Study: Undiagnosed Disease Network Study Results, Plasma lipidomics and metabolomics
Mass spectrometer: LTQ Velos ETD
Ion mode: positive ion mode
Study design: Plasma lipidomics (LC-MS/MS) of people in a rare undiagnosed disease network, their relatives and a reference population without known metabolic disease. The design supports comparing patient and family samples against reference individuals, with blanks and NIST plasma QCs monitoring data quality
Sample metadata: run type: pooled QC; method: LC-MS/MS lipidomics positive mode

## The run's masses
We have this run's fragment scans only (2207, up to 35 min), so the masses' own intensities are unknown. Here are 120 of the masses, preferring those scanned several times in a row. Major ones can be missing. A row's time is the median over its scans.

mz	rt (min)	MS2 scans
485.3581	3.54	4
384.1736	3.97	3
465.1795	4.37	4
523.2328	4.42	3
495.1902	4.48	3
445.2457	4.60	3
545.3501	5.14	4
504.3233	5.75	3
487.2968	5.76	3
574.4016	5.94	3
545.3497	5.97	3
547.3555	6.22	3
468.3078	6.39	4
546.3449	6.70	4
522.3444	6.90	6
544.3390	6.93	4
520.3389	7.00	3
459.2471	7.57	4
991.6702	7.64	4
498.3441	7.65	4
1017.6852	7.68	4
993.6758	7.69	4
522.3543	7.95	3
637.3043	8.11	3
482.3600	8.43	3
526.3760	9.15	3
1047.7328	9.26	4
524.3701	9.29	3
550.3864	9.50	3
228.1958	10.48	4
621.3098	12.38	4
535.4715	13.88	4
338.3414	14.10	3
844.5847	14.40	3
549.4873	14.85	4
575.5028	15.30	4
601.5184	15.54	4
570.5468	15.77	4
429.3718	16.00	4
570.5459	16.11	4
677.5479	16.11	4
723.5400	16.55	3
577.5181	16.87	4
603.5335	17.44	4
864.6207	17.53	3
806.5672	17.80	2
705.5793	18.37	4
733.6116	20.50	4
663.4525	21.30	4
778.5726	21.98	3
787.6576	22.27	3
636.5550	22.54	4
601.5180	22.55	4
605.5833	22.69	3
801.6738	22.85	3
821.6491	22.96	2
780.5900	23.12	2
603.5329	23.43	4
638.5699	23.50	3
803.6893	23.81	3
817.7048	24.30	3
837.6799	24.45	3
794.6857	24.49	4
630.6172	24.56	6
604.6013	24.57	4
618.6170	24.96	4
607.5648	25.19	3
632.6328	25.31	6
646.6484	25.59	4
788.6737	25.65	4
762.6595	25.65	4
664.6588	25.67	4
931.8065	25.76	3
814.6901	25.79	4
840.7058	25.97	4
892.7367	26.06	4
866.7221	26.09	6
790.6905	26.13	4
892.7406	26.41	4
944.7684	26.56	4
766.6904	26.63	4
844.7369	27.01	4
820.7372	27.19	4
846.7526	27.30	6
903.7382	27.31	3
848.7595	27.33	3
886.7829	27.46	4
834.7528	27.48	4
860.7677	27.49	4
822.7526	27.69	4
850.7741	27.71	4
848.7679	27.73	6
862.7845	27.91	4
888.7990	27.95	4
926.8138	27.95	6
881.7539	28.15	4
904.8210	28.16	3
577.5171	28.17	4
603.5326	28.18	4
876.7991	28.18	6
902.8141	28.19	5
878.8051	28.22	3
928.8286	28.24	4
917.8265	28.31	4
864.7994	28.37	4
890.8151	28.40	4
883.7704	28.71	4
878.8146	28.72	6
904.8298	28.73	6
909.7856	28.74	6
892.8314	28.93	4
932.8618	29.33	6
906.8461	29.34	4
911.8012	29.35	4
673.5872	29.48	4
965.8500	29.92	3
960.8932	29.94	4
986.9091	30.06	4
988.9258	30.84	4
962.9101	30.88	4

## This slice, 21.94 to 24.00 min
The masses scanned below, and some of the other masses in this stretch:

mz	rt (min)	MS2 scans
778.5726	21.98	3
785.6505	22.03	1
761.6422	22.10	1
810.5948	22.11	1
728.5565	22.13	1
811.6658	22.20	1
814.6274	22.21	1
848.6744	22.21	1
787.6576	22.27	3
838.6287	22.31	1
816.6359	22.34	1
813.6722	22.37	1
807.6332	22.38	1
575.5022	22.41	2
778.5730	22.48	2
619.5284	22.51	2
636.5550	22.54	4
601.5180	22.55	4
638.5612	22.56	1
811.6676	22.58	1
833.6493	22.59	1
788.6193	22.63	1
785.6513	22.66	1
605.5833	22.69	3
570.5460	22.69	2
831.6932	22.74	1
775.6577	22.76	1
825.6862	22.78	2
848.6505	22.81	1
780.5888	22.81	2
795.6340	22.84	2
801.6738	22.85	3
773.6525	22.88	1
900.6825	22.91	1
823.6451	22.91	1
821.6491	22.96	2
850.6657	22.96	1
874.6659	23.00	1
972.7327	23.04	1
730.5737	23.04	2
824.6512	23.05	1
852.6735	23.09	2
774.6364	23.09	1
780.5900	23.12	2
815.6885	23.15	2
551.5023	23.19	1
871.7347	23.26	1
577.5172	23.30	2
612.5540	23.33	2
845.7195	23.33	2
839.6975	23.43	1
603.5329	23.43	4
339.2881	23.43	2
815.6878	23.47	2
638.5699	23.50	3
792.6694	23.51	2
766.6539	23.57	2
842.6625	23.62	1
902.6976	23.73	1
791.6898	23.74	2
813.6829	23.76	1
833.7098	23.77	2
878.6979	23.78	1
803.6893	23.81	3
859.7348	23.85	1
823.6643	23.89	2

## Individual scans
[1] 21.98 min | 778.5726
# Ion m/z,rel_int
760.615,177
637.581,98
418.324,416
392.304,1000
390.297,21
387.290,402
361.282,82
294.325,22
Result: Ion formula probably C45H81NO7P+. (p = 0.64)

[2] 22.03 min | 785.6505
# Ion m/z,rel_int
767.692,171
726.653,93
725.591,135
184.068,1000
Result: The ion is C45H90N2O6P+.

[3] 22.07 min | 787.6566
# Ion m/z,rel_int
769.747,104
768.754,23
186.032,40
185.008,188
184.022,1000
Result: Ion formula probably C45H90N2O6P+. What was isolated is the M+2 isotope of that ion.

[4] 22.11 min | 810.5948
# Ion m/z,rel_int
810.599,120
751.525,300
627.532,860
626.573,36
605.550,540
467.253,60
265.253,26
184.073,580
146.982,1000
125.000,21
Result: Ion formula probably C44H86NNaO8P+. A better scan would help confirm this. (p = 0.87)

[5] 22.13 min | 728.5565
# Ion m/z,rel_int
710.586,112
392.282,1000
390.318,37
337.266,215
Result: Ion formula probably C41H79NO7P+.

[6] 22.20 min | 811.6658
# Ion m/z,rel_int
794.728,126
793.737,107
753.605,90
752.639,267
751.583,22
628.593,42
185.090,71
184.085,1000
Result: Probably SM 42:3;O2, C47H91N2O6P, as [M+H]+. A better scan would help confirm this. (p = 0.77)

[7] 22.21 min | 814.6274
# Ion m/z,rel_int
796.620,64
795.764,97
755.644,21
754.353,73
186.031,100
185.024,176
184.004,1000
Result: Ion formula probably C46H89NO8P+. A better scan would help confirm this.

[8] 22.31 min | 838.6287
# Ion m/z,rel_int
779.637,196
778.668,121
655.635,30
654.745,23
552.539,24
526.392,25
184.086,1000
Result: Ion formula probably C48H89NO8P+. A better scan would help confirm this. (p = 0.75)

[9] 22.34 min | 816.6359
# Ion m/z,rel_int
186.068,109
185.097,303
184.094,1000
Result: Ion formula probably C46H89NO8P+. What was isolated is the M+2 isotope of that ion.

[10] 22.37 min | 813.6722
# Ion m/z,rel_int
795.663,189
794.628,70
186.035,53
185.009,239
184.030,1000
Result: Ion formula probably C47H92N2O6P+. What was isolated is the M+2 isotope of that ion.

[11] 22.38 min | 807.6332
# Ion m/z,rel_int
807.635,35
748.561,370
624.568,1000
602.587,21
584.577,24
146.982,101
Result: Peaks explained: 748.561 C42H80NNaO6P+, 624.568 C40H75NNaO2+. A weak lead: SM 40:2;O2, C45H89N2O6P, [M+Na]+. (p = 0.51)

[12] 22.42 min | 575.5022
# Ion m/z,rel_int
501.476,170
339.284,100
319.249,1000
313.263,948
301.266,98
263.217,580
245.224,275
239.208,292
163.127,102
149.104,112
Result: Ion formula probably C37H67O4+. A better scan would help confirm this. Some main peaks are unassigned, so the spectrum may be mixed.

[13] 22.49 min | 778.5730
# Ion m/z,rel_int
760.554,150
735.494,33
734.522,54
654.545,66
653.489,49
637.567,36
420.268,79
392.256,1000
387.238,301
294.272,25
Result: The ion is C45H81NO7P+. (p = 0.97) Likely class: Glycerophospholipids. A better scan would help confirm this.

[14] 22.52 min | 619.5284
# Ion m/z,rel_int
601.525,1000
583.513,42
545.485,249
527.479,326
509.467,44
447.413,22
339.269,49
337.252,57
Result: The ion is C39H71O5+. A better scan would help confirm this.

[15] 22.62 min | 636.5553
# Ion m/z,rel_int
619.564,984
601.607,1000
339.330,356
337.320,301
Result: Ion formula probably C39H74NO5+. A better scan would help confirm this. Some main peaks are unassigned, so the spectrum may be mixed.

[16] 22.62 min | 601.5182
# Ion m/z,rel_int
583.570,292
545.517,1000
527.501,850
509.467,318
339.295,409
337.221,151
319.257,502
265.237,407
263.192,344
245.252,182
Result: Ion formula probably C39H69O4+. A better scan would help confirm this. Some main peaks are unassigned, so the spectrum may be mixed.

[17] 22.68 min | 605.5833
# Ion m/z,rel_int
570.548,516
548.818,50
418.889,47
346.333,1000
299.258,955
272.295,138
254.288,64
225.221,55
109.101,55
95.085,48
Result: Mass differences fit H2O + NH3 to 570.548. Fragments with one fitting formula: 109.101 C8H13+.

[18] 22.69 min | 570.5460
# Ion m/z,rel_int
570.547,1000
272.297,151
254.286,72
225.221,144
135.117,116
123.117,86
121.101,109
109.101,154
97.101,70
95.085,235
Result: Ion formula probably C35H72NO4+. A better scan would help confirm this. (p = 0.76)

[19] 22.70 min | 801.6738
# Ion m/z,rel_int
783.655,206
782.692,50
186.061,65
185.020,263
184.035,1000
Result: Ion formula probably C46H92N2O6P+. What was isolated is the M+2 isotope of that ion.

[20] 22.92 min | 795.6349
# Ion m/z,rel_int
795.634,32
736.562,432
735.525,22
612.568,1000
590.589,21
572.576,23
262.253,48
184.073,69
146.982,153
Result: Peaks explained: 736.562 C41H80NNaO6P+, 612.568 C39H75NNaO2+. Ion C44H89N2NaO6P+, likely [M+Na]+ of C44H89N2O6P; structure open. (p = 0.76) Likely class: Sphingolipids.

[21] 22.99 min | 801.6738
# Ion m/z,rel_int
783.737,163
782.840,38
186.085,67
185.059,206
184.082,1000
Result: Ion formula probably C46H92N2O6P+. What was isolated is the M+2 isotope of that ion.

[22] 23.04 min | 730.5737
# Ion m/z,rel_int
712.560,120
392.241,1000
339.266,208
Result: Ion formula probably C41H81NO7P+. A better scan would help confirm this.

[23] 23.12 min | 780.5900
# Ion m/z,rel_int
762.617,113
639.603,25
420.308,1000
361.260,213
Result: Ion formula probably C45H83NO7P+. A better scan would help confirm this.

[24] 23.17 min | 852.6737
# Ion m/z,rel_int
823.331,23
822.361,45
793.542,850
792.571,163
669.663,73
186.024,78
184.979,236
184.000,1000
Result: A weak lead: PC 42:3, C50H94NO8P, [M+H-H2O]+. What was isolated is the M+2 isotope of that ion. (p = 0.62)

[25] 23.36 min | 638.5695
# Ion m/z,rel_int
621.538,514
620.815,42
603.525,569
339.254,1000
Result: Ion formula probably C39H76NO5+.

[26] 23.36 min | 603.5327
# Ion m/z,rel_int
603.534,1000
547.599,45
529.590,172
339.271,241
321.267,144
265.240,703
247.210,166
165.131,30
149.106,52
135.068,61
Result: Ion formula probably C39H71O4+. A better scan would help confirm this. Some main peaks are unassigned, so the spectrum may be mixed.

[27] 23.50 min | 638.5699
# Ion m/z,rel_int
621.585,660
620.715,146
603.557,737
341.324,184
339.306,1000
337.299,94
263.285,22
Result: The ion is C39H76NO5+. A better scan would help confirm this.

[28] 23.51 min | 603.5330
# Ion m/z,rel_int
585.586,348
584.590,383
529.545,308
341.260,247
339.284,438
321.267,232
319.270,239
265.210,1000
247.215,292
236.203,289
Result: Ion formula probably C39H71O4+. Some main peaks are unassigned, so the spectrum may be mixed.

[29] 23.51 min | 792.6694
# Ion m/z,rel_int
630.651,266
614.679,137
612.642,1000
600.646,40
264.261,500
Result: Probably HexCer 42:2;O2, C48H91NO8, as [M+H-H2O]+. A better scan would help confirm this. (p = 0.76)

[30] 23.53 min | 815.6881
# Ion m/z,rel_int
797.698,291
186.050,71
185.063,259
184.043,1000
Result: A weak lead: SM 42:2;O2, C47H93N2O6P, [M+H]+. What was isolated is the M+2 isotope of that ion. (p = 0.68)

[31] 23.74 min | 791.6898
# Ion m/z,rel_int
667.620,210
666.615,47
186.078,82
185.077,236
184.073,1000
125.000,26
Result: A weak lead: SM 40:0;O2, C45H93N2O6P, [M+H]+. What was isolated is the M+2 isotope of that ion. (p = 0.57)

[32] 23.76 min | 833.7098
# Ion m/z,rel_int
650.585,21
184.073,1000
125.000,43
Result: Assigned ions: 184.073 C5H15NO4P+, 125.000 C2H6O4P+. A weak lead: SM 42:0;O3, C47H97N2O7P, [M+H]+. (p = 0.58)

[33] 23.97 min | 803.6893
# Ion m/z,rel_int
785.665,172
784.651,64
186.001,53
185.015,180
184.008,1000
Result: Ion formula probably C46H94N2O6P+. What was isolated is the M+2 isotope of that ion.

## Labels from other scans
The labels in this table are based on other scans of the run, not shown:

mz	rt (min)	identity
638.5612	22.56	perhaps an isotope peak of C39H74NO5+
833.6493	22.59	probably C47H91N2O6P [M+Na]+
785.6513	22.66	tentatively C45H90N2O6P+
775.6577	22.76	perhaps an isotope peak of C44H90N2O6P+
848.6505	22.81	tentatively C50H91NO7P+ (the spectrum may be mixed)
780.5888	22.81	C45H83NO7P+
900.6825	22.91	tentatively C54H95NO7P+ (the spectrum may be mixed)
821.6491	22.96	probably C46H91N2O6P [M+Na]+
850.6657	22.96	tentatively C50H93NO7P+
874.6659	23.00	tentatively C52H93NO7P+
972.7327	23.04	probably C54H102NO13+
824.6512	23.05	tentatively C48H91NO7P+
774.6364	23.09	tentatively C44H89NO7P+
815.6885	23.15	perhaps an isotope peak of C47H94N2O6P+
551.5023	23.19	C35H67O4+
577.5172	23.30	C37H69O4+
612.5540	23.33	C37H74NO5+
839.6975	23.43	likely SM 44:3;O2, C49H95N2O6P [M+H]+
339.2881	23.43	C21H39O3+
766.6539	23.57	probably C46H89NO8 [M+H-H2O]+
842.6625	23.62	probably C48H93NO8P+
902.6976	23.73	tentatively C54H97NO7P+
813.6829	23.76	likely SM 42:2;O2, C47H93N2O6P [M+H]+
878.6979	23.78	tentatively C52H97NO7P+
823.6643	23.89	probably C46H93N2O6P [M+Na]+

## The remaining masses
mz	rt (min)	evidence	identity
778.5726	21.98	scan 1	tentatively C45H81NO7P+
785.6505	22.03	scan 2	probably C45H90N2O6P+
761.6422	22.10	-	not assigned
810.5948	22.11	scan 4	tentatively C44H86NNaO8P+
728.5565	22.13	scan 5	tentatively C41H79NO7P+
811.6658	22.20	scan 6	likely SM 42:3;O2, C47H91N2O6P [M+H]+
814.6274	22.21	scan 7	tentatively C46H89NO8P+
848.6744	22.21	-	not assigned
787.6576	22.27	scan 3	perhaps an isotope peak of C45H90N2O6P+
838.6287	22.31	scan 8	tentatively C48H89NO8P+
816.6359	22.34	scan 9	perhaps an isotope peak of C46H89NO8P+
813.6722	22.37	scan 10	perhaps an isotope peak of C47H92N2O6P+
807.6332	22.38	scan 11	tentatively SM 40:2;O2, C45H89N2O6P [M+Na]+
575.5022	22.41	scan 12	tentatively C37H67O4+ (the spectrum may be mixed)
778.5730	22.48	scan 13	probably C45H81NO7P+
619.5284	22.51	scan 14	probably C39H71O5+
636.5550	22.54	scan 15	tentatively C39H74NO5+ (the spectrum may be mixed)
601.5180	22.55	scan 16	tentatively C39H69O4+ (the spectrum may be mixed)
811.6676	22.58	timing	probably [M+H]+ of the molecule that gives 833.6493 (C47H91N2O6P)
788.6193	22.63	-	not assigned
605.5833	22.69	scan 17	not assigned
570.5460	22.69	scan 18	tentatively C35H72NO4+
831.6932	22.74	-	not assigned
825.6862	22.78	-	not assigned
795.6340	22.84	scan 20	probably C44H89N2O6P [M+Na]+
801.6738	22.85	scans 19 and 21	perhaps an isotope peak of C46H92N2O6P+
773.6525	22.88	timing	probably [M+H]+ of the molecule that gives 795.6340 (C44H89N2O6P)
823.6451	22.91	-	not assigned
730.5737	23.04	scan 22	tentatively C41H81NO7P+
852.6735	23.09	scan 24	perhaps an isotope peak of C50H93NO7P+
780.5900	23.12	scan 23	tentatively C45H83NO7P+
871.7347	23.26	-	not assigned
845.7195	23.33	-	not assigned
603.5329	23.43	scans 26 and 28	tentatively C39H71O4+ (the spectrum may be mixed)
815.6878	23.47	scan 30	perhaps an isotope peak of C47H94N2O6P+
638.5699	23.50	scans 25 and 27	tentatively C39H76NO5+
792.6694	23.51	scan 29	likely HexCer 42:2;O2, C48H91NO8 [M+H-H2O]+
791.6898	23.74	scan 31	perhaps an isotope peak of C45H94N2O6P+
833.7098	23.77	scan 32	tentatively SM 42:0;O3, C47H97N2O7P [M+H]+
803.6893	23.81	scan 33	perhaps an isotope peak of C46H94N2O6P+
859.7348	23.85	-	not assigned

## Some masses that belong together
- At 22.59 min, 2 masses probably come from one molecule, C47H91N2O6P: 833.6493 [M+Na]+ and 811.6676 [M+H]+.
- At 22.84 min, 2 masses probably come from one molecule, C44H89N2O6P: 795.6340 [M+Na]+ and 773.6525 [M+H]+.